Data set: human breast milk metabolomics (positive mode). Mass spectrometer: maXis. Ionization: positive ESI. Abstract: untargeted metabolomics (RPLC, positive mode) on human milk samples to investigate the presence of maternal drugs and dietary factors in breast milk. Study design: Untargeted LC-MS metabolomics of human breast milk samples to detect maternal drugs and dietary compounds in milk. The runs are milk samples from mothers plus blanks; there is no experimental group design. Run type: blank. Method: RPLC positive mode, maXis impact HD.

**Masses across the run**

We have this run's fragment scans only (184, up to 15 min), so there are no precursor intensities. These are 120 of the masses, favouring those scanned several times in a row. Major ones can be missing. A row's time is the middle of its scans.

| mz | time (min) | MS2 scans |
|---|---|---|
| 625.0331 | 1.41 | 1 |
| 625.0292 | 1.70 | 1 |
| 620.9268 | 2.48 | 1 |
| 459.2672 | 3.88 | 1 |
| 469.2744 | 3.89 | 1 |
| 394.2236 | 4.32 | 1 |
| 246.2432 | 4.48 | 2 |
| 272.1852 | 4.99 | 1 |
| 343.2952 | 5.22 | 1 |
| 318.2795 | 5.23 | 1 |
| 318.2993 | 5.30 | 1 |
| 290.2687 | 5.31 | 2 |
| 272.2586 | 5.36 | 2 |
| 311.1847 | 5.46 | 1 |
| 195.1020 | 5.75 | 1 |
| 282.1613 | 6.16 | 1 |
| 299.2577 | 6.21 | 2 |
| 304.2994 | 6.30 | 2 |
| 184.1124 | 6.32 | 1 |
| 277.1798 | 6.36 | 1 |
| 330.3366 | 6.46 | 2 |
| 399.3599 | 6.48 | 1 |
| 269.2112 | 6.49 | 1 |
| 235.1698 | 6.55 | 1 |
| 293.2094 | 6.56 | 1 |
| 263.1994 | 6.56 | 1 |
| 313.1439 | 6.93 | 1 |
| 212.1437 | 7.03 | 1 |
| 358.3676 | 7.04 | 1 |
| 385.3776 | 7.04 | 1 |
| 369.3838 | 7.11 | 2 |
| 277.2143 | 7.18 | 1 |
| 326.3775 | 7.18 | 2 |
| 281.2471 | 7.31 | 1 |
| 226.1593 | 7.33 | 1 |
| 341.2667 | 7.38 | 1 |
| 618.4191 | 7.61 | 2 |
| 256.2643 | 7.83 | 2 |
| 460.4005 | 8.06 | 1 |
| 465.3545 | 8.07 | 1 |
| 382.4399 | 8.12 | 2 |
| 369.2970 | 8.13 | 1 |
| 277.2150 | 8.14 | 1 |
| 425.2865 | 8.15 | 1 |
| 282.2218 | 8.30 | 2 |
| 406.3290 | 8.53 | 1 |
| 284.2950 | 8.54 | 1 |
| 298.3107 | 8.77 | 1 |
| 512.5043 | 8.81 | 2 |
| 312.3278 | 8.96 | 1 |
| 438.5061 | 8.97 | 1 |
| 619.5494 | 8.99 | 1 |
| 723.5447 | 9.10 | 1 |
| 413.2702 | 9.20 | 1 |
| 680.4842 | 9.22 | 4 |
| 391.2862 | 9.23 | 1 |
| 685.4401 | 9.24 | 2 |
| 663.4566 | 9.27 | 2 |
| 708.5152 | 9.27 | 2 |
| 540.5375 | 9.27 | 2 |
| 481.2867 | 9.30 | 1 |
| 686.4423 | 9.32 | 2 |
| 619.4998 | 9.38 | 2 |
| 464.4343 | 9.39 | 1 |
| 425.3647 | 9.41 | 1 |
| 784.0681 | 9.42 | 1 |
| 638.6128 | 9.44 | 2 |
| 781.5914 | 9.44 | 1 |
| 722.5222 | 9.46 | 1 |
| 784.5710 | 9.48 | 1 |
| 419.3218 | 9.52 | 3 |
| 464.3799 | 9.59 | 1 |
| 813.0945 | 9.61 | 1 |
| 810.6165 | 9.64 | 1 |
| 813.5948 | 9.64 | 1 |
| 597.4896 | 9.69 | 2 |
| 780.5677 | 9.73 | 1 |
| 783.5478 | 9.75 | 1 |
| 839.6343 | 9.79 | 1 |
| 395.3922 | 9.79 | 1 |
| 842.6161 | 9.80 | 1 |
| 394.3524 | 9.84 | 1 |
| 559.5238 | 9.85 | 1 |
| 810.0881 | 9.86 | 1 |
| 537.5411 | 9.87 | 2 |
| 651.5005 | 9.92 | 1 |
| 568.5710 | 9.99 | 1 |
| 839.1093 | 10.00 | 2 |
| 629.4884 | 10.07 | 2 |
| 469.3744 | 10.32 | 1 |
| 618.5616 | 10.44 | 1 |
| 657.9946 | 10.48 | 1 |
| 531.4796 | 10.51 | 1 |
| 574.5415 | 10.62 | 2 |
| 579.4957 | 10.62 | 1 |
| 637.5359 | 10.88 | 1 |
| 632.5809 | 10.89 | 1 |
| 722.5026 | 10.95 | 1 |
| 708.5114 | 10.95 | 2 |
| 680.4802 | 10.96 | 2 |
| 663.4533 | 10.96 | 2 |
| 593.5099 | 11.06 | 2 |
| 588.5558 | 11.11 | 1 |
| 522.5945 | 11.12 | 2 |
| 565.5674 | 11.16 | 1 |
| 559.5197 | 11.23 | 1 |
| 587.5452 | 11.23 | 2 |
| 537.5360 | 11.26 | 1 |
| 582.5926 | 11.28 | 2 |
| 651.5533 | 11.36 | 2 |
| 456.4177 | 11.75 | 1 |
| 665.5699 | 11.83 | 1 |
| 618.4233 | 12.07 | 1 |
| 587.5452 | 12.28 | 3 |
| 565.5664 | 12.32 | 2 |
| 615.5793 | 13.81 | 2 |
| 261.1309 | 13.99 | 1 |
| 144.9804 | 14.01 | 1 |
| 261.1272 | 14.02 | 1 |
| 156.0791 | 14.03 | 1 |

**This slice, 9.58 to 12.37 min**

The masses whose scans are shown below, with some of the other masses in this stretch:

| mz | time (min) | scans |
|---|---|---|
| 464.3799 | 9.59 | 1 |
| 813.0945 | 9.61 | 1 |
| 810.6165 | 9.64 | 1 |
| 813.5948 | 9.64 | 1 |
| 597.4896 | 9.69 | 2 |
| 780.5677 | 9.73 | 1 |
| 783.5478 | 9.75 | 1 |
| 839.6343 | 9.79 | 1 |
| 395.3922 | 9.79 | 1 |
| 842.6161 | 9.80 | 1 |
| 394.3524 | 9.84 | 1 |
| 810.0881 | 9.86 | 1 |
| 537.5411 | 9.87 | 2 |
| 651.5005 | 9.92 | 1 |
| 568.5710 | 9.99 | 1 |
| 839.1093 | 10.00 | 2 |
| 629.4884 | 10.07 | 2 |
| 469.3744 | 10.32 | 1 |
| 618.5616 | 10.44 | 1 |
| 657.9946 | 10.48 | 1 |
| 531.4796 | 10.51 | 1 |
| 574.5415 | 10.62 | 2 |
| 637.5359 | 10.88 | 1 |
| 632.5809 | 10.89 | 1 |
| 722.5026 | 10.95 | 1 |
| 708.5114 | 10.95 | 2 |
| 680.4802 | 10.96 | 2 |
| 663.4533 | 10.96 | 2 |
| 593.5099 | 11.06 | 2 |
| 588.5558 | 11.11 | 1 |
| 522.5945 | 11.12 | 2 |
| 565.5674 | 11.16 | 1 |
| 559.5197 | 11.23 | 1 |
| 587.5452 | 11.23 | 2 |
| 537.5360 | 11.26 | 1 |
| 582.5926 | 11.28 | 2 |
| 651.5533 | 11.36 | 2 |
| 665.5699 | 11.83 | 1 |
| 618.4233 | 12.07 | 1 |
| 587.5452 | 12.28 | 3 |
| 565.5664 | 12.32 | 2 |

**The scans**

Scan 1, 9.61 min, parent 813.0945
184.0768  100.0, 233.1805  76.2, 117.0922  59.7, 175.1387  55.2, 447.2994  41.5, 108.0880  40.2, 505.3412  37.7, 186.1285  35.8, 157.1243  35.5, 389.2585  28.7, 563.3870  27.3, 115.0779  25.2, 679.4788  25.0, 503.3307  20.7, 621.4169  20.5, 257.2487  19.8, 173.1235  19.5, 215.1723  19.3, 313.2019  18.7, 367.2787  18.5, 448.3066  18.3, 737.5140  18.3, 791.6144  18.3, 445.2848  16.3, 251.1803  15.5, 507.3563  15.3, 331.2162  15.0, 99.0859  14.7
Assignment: Small ions: 157.1243 C9H17O2+.

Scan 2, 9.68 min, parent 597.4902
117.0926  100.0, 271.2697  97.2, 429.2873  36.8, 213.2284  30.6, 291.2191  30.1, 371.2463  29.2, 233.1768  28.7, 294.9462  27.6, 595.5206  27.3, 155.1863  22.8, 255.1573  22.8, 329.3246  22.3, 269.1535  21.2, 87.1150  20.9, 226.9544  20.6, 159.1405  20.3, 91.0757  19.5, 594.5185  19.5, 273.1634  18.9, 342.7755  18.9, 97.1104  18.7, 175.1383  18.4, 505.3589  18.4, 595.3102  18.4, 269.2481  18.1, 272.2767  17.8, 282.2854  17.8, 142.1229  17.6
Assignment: Small ions: 117.0926 C6H13O2+, 91.0757 C4H11O2+.

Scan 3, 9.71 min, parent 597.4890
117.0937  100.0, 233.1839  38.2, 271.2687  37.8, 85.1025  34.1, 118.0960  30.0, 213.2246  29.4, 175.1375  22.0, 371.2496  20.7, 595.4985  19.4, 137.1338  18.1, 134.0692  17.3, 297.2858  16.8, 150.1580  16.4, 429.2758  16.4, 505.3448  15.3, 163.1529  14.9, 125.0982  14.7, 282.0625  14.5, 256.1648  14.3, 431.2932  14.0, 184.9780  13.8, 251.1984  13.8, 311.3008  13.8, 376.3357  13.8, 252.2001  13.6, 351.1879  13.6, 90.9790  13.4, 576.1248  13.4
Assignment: Small ions: 137.1338 C10H17+, 85.1025 C6H13+.

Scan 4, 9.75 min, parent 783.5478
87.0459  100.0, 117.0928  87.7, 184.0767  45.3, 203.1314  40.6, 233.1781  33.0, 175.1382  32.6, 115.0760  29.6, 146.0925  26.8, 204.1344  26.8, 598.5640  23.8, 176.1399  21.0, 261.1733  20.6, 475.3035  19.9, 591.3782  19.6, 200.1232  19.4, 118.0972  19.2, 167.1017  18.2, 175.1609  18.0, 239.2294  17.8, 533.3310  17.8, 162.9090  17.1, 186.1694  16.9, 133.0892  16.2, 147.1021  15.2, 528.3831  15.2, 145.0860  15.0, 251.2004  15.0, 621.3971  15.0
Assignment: Small ions: 117.0928 C6H13O2+, 87.0459 C4H7O2+.

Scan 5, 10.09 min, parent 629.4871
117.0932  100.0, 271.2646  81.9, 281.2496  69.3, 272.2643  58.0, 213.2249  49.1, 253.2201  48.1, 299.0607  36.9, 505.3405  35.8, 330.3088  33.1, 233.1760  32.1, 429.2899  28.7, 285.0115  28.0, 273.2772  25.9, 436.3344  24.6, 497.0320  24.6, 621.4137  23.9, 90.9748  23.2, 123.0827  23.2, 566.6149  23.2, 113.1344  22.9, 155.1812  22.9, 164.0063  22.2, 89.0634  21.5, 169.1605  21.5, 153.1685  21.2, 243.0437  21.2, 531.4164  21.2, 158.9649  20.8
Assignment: Small ions: 169.1605 C11H21O+, 155.1812 C11H23+, 113.1344 C8H17+.

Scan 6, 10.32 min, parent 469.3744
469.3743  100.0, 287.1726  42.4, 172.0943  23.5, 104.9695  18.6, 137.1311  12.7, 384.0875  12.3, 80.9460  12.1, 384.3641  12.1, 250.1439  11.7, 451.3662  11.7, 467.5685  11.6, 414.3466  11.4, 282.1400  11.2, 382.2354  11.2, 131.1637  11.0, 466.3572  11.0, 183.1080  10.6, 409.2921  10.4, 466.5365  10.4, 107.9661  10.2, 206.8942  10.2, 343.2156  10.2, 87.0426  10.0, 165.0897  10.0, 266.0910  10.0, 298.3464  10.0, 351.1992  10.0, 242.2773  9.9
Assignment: Precursor loses H2O to 451.3662. Small ions: 87.0426 C4H7O2+.

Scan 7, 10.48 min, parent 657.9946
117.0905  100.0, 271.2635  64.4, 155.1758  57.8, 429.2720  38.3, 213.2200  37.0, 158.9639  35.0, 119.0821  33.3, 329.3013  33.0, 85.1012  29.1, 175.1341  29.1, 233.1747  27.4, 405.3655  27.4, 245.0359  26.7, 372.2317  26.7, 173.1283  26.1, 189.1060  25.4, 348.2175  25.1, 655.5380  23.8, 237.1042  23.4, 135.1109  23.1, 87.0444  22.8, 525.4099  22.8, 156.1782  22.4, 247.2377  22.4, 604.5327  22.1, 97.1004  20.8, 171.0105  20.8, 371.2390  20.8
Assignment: Small ions: 97.1004 C7H13+, 87.0444 C4H7O2+, 85.1012 C6H13+.

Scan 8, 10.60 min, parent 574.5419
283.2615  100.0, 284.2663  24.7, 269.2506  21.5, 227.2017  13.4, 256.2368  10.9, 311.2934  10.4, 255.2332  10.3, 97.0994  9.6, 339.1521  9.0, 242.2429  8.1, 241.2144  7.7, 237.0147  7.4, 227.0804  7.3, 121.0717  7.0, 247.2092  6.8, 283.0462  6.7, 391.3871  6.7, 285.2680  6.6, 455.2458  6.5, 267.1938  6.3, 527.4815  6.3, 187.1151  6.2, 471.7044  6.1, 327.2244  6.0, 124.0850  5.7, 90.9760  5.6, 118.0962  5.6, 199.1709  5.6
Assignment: Candidate ion formulas, none certain: C34H72NO5+, score 0.26. Small ions: 118.0962 C4H12N3O+.

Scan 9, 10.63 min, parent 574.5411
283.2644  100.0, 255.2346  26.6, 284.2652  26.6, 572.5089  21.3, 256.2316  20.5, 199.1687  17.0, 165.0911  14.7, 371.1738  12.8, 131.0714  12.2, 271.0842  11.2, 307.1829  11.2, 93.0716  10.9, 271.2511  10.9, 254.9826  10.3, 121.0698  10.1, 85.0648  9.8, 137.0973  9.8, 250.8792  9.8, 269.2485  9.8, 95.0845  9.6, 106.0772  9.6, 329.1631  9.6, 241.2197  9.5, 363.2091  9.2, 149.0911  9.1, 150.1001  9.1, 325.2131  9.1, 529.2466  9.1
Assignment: Candidate ion formulas, none certain: C34H72NO5+, score 0.12. Small ions: 149.0911 C5H13N2O3+, 93.0716 C7H9+.

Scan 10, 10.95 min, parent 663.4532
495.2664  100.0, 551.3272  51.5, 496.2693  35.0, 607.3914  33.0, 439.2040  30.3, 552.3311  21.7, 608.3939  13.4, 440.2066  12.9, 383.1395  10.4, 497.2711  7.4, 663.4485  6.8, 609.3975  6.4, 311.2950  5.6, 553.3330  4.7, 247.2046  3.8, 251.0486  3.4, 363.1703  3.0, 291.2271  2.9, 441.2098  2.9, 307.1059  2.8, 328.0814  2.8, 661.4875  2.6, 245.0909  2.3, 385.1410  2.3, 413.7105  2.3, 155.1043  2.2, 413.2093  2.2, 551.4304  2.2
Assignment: [M+H]+ of Tris(2,4-di-tert-butylphenyl)phosphate (C42H63O4P); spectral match. CC(C)(C)c1ccc(OP(=O)(Oc2ccc(C(C)(C)C)cc2C(C)(C)C)Oc2ccc(C(C)(C)C)cc2C(C)(C)C)c(C(C)(C)C)c1.
Annotated peaks:
- 663.4485: precursor
- 607.3914: C38H56O4P+ (C4H8 lost)
- 551.3272: C34H48O4P+ (C8H16 lost)
- 495.2664: C30H40O4P+ (C12H24 lost)
- 439.2040: C26H32O4P+
- 383.1395: C22H24O4P+

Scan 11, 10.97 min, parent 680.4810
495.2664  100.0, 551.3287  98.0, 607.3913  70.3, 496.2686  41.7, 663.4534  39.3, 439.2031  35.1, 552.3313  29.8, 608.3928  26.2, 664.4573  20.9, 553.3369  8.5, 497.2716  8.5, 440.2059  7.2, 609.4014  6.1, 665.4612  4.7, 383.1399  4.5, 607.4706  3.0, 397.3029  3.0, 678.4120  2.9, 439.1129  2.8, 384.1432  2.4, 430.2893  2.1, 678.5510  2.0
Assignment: Comes out with scan 10, and the two masses fit one molecule, C42H63O4P, as [M+H]+ there and [M+NH4]+ here. The ion is then C42H67NO4P+.
Annotated peaks:
- 664.4573: C41H63NO4P+ (CH4 lost)
- 663.4534: C42H64O4P+ (NH3 lost)
- 607.3913: C38H56O4P+ (C4H11N lost)
- 551.3287: C34H48O4P+ (C8H19N lost)
- 495.2664: C30H40O4P+ (C12H27N lost)
- 439.2031: C26H32O4P+
- 383.1399: C22H24O4P+

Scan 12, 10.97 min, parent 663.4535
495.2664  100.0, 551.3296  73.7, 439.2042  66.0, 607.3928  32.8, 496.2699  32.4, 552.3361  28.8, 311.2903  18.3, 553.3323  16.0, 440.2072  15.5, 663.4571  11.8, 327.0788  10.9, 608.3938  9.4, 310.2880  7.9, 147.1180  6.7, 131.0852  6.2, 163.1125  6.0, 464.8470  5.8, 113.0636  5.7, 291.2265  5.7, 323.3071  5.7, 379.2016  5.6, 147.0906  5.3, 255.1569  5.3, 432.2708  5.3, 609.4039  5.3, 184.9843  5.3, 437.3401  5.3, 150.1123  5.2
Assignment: Tentative: Tris(2,4-di-tert-butylphenyl)phosphate (C42H63O4P, [M+H]+), CC(C)(C)c1ccc(OP(=O)(Oc2ccc(C(C)(C)C)cc2C(C)(C)C)Oc2ccc(C(C)(C)C)cc2C(C)(C)C)c(C(C)(C)C)c1, or a close isomer.
Annotated peaks:
- 663.4571: precursor
- 609.4039: C38H58O4P+ (C4H6 lost)
- 607.3928: C38H56O4P+ (C4H8 lost)
- 551.3296: C34H48O4P+ (C8H16 lost)
- 495.2664: C30H40O4P+ (C12H24 lost)
- 439.2042: C26H32O4P+

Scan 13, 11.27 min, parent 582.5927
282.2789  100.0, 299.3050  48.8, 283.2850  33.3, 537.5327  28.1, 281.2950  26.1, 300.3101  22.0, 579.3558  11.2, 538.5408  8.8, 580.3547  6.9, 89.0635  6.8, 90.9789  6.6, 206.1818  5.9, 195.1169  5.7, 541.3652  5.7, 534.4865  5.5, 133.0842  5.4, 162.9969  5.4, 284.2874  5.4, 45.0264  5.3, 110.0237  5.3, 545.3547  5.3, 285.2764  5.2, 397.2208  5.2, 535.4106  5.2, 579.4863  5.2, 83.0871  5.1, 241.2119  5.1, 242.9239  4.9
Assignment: [M+NH4]+ of C36H72N2O2; a weak lead is N-[2-(hexadecanoylamino)ethyl]octadecanamide, CCCCCCCCCCCCCCCCCC(=O)NCCNC(=O)CCCCCCCCCCCCCCC or something close to it. (p = 0.67).
Annotated peaks:
- 537.5327: C34H69N2O2+ (C2H7N lost)
- 299.3050: C18H39N2O+
- 282.2789: C18H36NO+
- 281.2950: C18H37N2+
- 83.0871: C6H11+

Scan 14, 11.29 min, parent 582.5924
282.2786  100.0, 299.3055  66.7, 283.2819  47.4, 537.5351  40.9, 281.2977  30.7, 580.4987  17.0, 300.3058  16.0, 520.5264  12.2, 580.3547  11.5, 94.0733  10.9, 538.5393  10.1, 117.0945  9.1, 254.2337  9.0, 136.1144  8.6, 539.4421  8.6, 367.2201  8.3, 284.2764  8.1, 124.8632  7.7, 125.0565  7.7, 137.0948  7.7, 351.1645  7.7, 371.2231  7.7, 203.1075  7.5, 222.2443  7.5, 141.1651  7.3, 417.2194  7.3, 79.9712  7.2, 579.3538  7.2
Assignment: [M+NH4]+ of C36H72N2O2; a weak lead is N-[2-(hexadecanoylamino)ethyl]octadecanamide, CCCCCCCCCCCCCCCCCC(=O)NCCNC(=O)CCCCCCCCCCCCCCC or something close to it. A better scan would help confirm this. (p = 0.67).
Annotated peaks:
- 537.5351: C34H69N2O2+ (C2H7N lost)
- 520.5264: C33H66N3O+
- 299.3055: C18H39N2O+
- 282.2786: C18H36NO+
- 281.2977: C18H37N2+
- 141.1651: C10H21+

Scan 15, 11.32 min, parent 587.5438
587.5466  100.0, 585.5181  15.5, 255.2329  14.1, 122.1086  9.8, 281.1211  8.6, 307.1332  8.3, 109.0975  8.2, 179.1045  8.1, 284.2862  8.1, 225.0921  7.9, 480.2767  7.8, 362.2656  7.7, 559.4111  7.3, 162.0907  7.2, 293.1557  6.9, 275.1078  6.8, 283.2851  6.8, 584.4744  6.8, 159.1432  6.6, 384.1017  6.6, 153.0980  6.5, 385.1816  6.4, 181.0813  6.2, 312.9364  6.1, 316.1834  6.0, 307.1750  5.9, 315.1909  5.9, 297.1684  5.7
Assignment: Comes out with scan 13, and the two masses fit one molecule, C36H72N2O2, as [M+NH4]+ there and [M+Na]+ here. That would make the ion C36H72N2NaO2+.

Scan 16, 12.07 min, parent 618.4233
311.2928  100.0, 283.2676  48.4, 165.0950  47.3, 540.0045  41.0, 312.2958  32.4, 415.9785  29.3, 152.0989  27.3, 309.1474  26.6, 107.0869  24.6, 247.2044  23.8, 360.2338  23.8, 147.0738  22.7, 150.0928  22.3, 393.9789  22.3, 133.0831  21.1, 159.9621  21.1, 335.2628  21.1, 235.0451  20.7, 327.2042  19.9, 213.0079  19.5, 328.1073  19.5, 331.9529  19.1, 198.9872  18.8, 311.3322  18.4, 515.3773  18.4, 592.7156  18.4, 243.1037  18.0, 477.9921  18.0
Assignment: Best ion formula, uncertain: C32H60NO10+. The call may need more than this one scan. Much of the strong signal is not assigned to this ion.

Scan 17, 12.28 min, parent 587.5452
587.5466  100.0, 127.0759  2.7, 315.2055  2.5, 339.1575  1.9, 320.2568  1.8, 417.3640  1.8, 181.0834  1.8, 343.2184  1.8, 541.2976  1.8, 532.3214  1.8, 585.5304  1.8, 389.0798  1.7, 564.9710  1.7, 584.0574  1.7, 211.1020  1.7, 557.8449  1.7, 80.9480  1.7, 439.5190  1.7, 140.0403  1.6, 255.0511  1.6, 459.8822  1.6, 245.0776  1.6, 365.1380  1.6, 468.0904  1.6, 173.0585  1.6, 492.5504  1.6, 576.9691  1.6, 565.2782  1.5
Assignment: Ion formula C36H72N2NaO2+; adduct and structure open. This ion alone may not settle the call.

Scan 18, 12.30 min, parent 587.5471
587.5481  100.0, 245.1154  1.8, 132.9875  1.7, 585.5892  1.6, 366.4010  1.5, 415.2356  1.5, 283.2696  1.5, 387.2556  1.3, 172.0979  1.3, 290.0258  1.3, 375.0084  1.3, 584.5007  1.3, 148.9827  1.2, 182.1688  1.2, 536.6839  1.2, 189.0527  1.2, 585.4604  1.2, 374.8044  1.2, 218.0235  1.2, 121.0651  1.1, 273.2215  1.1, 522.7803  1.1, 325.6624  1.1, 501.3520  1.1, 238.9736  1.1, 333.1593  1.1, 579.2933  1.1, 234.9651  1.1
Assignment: Ion formula C36H72N2NaO2+; adduct and structure open. This ion alone may not settle the call.

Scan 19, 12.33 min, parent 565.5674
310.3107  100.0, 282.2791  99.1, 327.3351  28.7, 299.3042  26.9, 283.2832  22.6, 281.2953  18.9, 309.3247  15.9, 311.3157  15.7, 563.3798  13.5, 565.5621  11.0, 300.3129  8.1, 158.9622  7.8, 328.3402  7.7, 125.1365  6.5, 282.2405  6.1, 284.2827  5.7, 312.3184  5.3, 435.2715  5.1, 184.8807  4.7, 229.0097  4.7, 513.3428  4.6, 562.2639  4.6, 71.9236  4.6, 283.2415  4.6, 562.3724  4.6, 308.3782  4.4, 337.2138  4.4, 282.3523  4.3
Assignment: Likely formula C36H72N2O2 ([M+H]+, ion C36H73N2O2+). (p = 0.95).
Chance of each structure for C36H72N2O2 [M+H]+:
- N-[2-(hexadecanoylamino)ethyl]octadecanamide, CCCCCCCCCCCCCCCCCC(=O)NCCNC(=O)CCCCCCCCCCCCCCC (0.61)
- other (0.39)
Annotated peaks:
- 565.5621: precursor
- 327.3351: C20H43N2O+
- 310.3107: C20H40NO+
- 309.3247: C20H41N2+
- 299.3042: C18H39N2O+
- 282.2791: C18H36NO+
- 282.2405: C17H32NO2+
- 281.2953: C18H37N2+

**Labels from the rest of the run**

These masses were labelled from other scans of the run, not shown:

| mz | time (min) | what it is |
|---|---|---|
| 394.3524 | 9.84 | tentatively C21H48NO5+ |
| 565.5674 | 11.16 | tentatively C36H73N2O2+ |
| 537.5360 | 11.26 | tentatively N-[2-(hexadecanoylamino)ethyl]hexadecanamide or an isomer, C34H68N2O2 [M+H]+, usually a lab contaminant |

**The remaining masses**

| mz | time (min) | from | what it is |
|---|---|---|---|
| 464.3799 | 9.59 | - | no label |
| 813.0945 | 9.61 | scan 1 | no label |
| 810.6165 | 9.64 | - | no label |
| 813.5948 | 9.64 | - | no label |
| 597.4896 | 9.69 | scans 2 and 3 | no label |
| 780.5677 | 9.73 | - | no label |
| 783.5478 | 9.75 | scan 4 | no label |
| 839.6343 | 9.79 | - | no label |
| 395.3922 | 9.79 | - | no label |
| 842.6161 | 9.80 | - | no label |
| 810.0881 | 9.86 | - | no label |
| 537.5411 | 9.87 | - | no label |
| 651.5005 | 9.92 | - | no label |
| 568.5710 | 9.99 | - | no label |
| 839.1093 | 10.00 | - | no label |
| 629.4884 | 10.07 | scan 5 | no label |
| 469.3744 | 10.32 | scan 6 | no label |
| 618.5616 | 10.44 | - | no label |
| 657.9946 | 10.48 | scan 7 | no label |
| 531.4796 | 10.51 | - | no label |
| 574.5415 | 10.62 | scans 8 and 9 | no label |
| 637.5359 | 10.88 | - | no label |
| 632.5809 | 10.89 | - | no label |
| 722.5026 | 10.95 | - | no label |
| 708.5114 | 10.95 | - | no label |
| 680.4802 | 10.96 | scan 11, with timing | probably [M+NH4]+ of the molecule that gives 663.4533 (putatively Tris(2,4-di-tert-butylphenyl)phosphate), usually a lab contaminant |
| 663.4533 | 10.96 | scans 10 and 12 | putatively Tris(2,4-di-tert-butylphenyl)phosphate, C42H63O4P [M+H]+, usually a lab contaminant |
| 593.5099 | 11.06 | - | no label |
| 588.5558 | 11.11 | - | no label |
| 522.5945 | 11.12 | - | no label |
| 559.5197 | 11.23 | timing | probably [M+Na]+ of the molecule that gives 537.5360 (tentatively N-[2-(hexadecanoylamino)ethyl]hexadecanamide or an isomer), usually a lab contaminant |
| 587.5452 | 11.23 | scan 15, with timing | probably [M+Na]+ of the molecule that gives 582.5926 (tentatively N-[2-(hexadecanoylamino)ethyl]octadecanamide or an isomer), usually a lab contaminant |
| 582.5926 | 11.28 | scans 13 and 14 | tentatively N-[2-(hexadecanoylamino)ethyl]octadecanamide or an isomer, C36H72N2O2 [M+NH4]+, usually a lab contaminant |
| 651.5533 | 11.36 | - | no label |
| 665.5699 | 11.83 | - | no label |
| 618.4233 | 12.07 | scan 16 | tentatively C32H60NO10+ (the spectrum may be mixed) |
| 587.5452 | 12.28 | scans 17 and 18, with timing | probably [M+Na]+ of the molecule that gives 565.5664 (C36H72N2O2) |
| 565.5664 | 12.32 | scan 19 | probably C36H72N2O2 [M+H]+ |

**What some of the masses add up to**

- At 10.96 min, 2 masses probably come from one molecule, putatively Tris(2,4-di-tert-butylphenyl)phosphate (C42H63O4P), usually a lab contaminant: 663.4533 [M+H]+ and 680.4802 [M+NH4]+.
- At 11.26 min, 2 masses probably come from one molecule, tentatively N-[2-(hexadecanoylamino)ethyl]hexadecanamide or an isomer (C34H68N2O2), usually a lab contaminant: 537.5360 [M+H]+ and 559.5197 [M+Na]+.
- At 11.28 min, 2 masses probably come from one molecule, tentatively N-[2-(hexadecanoylamino)ethyl]octadecanamide or an isomer (C36H72N2O2), usually a lab contaminant: 582.5926 [M+NH4]+ and 587.5452 [M+Na]+.
- At 12.32 min, 2 masses probably come from one molecule, C36H72N2O2: 565.5664 [M+H]+ and 587.5452 [M+Na]+.